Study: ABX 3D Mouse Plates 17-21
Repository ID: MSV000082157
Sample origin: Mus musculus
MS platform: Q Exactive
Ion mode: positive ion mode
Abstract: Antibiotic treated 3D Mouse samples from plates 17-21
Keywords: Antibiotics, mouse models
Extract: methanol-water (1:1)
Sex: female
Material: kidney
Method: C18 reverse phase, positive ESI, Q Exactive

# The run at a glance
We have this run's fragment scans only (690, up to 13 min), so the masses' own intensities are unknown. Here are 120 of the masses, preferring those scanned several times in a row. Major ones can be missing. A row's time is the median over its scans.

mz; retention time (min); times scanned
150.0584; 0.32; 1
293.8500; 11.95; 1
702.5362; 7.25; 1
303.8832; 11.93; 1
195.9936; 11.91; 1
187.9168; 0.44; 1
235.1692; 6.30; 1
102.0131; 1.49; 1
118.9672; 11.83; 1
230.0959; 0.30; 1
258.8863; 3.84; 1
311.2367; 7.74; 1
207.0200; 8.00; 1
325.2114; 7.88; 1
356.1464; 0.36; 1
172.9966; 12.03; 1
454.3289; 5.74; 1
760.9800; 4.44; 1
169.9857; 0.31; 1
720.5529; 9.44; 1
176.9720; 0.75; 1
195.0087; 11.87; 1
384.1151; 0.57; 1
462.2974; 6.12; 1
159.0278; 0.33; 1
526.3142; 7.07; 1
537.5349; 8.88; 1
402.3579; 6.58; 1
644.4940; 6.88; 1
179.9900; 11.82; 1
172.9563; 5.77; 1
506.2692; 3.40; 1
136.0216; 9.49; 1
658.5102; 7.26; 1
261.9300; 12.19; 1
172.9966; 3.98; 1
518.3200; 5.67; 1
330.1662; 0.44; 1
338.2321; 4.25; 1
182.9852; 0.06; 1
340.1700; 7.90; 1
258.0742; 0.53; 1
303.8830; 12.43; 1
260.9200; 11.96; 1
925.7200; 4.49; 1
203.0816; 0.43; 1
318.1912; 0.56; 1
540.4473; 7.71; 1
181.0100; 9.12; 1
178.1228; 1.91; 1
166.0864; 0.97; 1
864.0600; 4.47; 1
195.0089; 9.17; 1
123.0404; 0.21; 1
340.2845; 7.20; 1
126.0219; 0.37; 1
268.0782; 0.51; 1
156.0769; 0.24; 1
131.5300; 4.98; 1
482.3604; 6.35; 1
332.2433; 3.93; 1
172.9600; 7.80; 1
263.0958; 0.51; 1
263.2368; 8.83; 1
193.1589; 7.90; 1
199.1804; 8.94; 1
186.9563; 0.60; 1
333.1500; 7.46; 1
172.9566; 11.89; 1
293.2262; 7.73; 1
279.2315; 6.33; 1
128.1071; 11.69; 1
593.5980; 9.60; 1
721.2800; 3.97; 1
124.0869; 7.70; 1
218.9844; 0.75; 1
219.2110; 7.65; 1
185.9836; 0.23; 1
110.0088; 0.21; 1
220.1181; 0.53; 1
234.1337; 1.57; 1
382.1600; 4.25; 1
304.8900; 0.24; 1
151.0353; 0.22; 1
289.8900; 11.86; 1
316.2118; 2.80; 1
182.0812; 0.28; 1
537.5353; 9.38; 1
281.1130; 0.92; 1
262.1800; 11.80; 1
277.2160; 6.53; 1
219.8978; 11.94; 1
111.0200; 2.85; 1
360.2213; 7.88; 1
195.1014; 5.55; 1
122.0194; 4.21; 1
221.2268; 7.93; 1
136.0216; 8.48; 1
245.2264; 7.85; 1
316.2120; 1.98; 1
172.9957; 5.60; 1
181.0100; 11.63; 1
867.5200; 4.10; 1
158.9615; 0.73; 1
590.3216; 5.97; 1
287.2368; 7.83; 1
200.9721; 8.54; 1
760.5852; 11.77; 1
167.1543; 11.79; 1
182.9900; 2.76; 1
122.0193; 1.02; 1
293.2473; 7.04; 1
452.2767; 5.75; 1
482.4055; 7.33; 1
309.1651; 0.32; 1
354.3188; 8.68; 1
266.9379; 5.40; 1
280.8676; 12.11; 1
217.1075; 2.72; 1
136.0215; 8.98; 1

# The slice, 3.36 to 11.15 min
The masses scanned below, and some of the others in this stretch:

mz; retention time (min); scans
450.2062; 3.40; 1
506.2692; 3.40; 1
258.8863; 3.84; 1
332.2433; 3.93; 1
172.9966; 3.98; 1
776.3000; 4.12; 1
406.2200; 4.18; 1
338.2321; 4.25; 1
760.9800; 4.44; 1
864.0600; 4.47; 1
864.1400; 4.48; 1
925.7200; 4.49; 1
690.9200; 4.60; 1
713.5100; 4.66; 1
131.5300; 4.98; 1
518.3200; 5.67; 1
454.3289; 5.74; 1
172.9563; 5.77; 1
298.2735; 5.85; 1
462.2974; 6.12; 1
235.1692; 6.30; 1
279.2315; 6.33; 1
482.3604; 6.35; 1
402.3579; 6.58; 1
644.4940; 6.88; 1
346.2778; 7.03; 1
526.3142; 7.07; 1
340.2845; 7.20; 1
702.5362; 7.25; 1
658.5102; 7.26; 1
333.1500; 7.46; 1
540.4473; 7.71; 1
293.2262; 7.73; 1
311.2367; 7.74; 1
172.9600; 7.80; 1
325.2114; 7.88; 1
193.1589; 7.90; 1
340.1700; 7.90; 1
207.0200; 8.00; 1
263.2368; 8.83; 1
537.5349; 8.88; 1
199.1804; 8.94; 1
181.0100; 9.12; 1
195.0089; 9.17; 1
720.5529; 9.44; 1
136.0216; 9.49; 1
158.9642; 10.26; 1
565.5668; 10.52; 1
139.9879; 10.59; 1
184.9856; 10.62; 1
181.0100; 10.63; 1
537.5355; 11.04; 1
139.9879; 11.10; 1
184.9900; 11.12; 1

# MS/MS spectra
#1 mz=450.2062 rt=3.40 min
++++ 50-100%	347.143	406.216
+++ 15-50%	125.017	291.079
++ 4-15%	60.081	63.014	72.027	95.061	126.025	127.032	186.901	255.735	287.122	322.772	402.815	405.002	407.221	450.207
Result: Formula candidates: C22H32N3O5S+ 0.17. Precursor loses CO2 to 406.216. Small ions: 95.061 C5H7N2+, 60.081 C3H10N+.

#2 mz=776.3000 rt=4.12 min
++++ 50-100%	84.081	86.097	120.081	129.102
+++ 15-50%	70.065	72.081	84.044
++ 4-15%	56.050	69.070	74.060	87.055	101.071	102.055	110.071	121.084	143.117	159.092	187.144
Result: Small ions: 159.092 C10H11N2+, 129.102 C6H13N2O+, 120.081 C8H10N+, 110.071 C5H8N3+, 102.055 C4H8NO2+, 101.071 C4H9N2O+, 87.055 C3H7N2O+, 86.097 C5H12N+, 84.081 C5H10N+, 84.044 C4H6NO+, 74.060 C3H8NO+, 72.081 C4H10N+, 70.065 C4H8N+, 69.070 C5H9+, 56.050 C3H6N+. Possible markers: 120.081 (phenylalanine immonium), 86.097 (leucine or isoleucine immonium), 84.081 (lysine or pipecolate immonium).

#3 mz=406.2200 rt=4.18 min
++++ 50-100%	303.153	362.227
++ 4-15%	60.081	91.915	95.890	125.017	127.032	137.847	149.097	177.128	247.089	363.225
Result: Ion formula C20H33NNaO6+; adduct and structure open. This ion alone may not settle the call.

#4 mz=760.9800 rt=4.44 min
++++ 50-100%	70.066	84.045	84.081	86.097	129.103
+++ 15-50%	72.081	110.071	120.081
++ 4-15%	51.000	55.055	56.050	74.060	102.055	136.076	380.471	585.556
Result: Small ions: 136.076 C8H10NO+, 129.103 C6H13N2O+, 120.081 C8H10N+, 110.071 C5H8N3+, 102.055 C4H8NO2+, 86.097 C5H12N+, 84.081 C5H10N+, 84.045 C4H6NO+, 74.060 C3H8NO+, 72.081 C4H10N+, 70.066 C4H8N+, 56.050 C3H6N+. Possible markers: 120.081 (phenylalanine immonium), 110.071 (histidine immonium), 86.097 (leucine or isoleucine immonium).

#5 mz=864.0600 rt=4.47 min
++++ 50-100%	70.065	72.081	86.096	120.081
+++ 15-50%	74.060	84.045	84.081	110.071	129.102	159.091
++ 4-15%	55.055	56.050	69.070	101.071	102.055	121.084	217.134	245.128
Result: Small ions: 129.102 C6H13N2O+, 120.081 C8H10N+, 110.071 C5H8N3+, 102.055 C4H8NO2+, 101.071 C4H9N2O+, 86.096 C5H12N+, 84.081 C5H10N+, 84.045 C4H6NO+, 74.060 C3H8NO+, 72.081 C4H10N+, 70.065 C4H8N+, 69.070 C5H9+, 56.050 C3H6N+, 55.055 C4H7+. Possible markers: 120.081 (phenylalanine immonium), 110.071 (histidine immonium), 86.096 (leucine or isoleucine immonium).

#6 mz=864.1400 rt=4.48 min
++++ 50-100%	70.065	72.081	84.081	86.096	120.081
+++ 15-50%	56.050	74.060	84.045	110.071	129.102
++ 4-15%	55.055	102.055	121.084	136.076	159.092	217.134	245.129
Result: Small ions: 159.092 C10H11N2+, 136.076 C8H10NO+, 129.102 C6H13N2O+, 120.081 C8H10N+, 110.071 C5H8N3+, 102.055 C4H8NO2+, 86.096 C5H12N+, 84.081 C5H10N+, 84.045 C4H6NO+, 74.060 C3H8NO+, 72.081 C4H10N+, 70.065 C4H8N+, 56.050 C3H6N+, 55.055 C4H7+. Possible markers: 120.081 (phenylalanine immonium), 110.071 (histidine immonium), 86.096 (leucine or isoleucine immonium).

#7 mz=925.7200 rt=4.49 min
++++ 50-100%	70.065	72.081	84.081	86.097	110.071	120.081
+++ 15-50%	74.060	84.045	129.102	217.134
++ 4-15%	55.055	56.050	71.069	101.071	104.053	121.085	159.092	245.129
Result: Small ions: 159.092 C10H11N2+, 129.102 C6H13N2O+, 120.081 C8H10N+, 110.071 C5H8N3+, 86.097 C5H12N+, 84.081 C5H10N+, 84.045 C4H6NO+, 74.060 C3H8NO+, 72.081 C4H10N+, 70.065 C4H8N+. Possible markers: 120.081 (phenylalanine immonium), 110.071 (histidine immonium), 86.097 (leucine or isoleucine immonium).

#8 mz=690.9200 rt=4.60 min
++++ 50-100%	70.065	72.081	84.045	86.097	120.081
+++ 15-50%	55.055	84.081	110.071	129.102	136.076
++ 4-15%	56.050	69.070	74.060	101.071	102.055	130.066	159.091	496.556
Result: Small ions: 159.091 C10H11N2+, 136.076 C8H10NO+, 130.066 C9H8N+, 129.102 C6H13N2O+, 120.081 C8H10N+, 110.071 C5H8N3+, 102.055 C4H8NO2+, 101.071 C4H9N2O+, 86.097 C5H12N+, 84.081 C5H10N+, 84.045 C4H6NO+, 74.060 C3H8NO+, 72.081 C4H10N+, 70.065 C4H8N+, 69.070 C5H9+, 56.050 C3H6N+, 55.055 C4H7+. Possible markers: 136.076 (tyrosine immonium), 120.081 (phenylalanine immonium), 110.071 (histidine immonium).

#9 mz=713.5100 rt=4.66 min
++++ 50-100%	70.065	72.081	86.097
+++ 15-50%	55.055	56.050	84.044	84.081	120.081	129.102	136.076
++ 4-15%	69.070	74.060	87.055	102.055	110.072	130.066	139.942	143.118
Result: Formula candidates: C42H69N2O7+ 0.32. Small ions: 143.118 C7H15N2O+, 136.076 C8H10NO+, 129.102 C6H13N2O+, 120.081 C8H10N+, 110.072 C5H8N3+, 86.097 C5H12N+, 84.081 C5H10N+, 84.044 C4H6NO+, 74.060 C3H8NO+, 72.081 C4H10N+, 70.065 C4H8N+, 69.070 C5H9+, 56.050 C3H6N+, 55.055 C4H7+. Possible markers: 136.076 (tyrosine immonium), 120.081 (phenylalanine immonium), 86.097 (leucine or isoleucine immonium).

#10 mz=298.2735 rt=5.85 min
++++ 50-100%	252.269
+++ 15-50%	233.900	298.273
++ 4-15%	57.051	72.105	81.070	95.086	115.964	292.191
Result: C18H36NO2+; most likely C18H35NO2 as [M+H]+. No structure assigned. Confidence 0.70.
Assigned peaks:
  298.273 precursor
  252.269 C17H34N+ loss of CH2O2
  95.086 C7H11+
  81.070 C6H9+

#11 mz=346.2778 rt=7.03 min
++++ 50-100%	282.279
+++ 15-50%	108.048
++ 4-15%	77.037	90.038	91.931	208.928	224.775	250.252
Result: Best ion formula, uncertain: C19H40NO2S+. Confidence 0.68.
Assigned peaks:
  282.279 C18H36NO+ loss of CH4OS
  250.252 C17H32N+
  108.048 C3H10NOS+
  90.038 C3H8NS+

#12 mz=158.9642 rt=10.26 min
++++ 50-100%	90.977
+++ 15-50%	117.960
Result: Likely salt cluster ion. Confidence 0.80.

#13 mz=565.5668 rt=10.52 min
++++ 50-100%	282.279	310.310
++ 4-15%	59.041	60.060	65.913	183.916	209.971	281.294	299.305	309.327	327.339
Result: [M+H]+ of C36H72N2O2; probably N-[2-(hexadecanoylamino)ethyl]octadecanamide, CCCCCCCCCCCCCCCCCC(=O)NCCNC(=O)CCCCCCCCCCCCCCC or a near isomer. Confidence 0.73.
Assigned peaks:
  310.310 C20H40NO+
  309.327 C20H41N2+
  299.305 C18H39N2O+
  282.279 C18H36NO+

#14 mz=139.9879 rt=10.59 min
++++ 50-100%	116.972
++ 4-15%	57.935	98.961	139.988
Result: Likely inorganic or metal-containing ion. Confidence 0.80.

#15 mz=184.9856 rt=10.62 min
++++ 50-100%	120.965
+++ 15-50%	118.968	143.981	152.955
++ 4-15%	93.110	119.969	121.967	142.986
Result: Likely inorganic or metal-containing ion. Confidence 0.80.

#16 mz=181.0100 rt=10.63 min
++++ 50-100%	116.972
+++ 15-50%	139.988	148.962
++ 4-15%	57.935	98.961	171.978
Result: Likely inorganic or metal-containing ion. Confidence 0.80.

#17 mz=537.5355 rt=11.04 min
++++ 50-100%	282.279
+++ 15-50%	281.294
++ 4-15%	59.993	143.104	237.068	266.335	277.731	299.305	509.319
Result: [M+H]+ of C34H68N2O2; a weak lead is N-[2-(hexadecanoylamino)ethyl]hexadecanamide, CCCCCCCCCCCCCCCC(=O)NCCNC(=O)CCCCCCCCCCCCCCC or something close to it. Confidence 0.50. Class: Fatty Acyls.
Possible structures for C34H68N2O2 [M+H]+ (probability):
  N-[2-(hexadecanoylamino)ethyl]hexadecanamide, CCCCCCCCCCCCCCCC(=O)NCCNC(=O)CCCCCCCCCCCCCCC, p=48%
  2-hexyl-N-[2-(2-hexyldecanoylamino)ethyl]decanamide, CCCCCCCCC(CCCCCC)C(=O)NCCNC(=O)C(CCCCCC)CCCCCCCC, p=4%
  none of these, p=48%
Assigned peaks:
  282.279 C18H36NO+
  281.294 C18H37N2+

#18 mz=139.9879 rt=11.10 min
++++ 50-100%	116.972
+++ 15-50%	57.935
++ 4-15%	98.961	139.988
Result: Likely inorganic or metal-containing ion. Confidence 0.80.

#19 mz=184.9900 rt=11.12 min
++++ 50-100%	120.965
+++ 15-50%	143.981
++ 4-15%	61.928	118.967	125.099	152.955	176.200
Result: Likely inorganic or metal-containing ion. Confidence 0.80.

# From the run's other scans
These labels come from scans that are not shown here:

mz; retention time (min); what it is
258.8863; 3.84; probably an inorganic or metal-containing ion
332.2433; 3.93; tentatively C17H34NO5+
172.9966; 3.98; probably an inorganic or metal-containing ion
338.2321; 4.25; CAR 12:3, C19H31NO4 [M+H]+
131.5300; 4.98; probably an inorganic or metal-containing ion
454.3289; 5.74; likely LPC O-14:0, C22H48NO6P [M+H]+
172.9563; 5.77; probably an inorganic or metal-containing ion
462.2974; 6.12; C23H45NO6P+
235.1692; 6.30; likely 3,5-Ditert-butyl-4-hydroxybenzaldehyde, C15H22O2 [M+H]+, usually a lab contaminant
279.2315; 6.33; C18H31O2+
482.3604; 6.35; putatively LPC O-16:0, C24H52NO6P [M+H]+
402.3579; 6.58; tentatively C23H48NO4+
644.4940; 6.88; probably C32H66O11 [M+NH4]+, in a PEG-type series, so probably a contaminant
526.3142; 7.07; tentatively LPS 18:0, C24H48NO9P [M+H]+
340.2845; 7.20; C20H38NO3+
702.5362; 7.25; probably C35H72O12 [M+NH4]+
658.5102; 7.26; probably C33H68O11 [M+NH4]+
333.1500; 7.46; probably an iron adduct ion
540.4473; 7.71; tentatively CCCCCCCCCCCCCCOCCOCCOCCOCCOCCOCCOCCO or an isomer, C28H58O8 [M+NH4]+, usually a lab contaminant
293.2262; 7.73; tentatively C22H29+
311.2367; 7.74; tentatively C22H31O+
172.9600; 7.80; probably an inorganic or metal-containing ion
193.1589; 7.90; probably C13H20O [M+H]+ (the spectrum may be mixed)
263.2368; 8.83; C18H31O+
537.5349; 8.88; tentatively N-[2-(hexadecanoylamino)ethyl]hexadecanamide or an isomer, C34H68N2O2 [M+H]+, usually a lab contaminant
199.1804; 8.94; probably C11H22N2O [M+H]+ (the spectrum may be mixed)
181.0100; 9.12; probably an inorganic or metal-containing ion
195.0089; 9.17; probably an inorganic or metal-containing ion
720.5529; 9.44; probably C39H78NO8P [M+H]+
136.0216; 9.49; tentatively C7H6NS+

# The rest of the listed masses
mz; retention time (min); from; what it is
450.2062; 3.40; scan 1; unassigned
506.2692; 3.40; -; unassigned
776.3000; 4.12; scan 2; unassigned
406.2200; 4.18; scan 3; probably C20H33NNaO6+
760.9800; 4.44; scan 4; unassigned
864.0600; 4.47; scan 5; unassigned
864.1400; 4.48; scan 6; unassigned
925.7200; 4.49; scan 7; unassigned
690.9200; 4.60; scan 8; unassigned
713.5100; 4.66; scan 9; unassigned
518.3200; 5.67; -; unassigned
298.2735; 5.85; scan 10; probably C18H35NO2 [M+H]+
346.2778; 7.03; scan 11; tentatively C19H40NO2S+
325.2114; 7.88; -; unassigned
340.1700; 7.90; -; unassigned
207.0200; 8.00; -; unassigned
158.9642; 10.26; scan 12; probably a salt cluster ion
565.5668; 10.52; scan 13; likely N-[2-(hexadecanoylamino)ethyl]octadecanamide or an isomer, C36H72N2O2 [M+H]+, usually a lab contaminant
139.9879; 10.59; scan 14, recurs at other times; probably an inorganic or metal-containing ion (perhaps background, or a peak's tail)
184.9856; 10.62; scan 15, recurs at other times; probably an inorganic or metal-containing ion (perhaps background, or a peak's tail)
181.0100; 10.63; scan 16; probably an inorganic or metal-containing ion
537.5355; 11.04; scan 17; tentatively N-[2-(hexadecanoylamino)ethyl]hexadecanamide or an isomer, C34H68N2O2 [M+H]+, usually a lab contaminant
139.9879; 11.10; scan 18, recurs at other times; probably an inorganic or metal-containing ion (perhaps background, or a peak's tail)
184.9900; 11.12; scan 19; probably an inorganic or metal-containing ion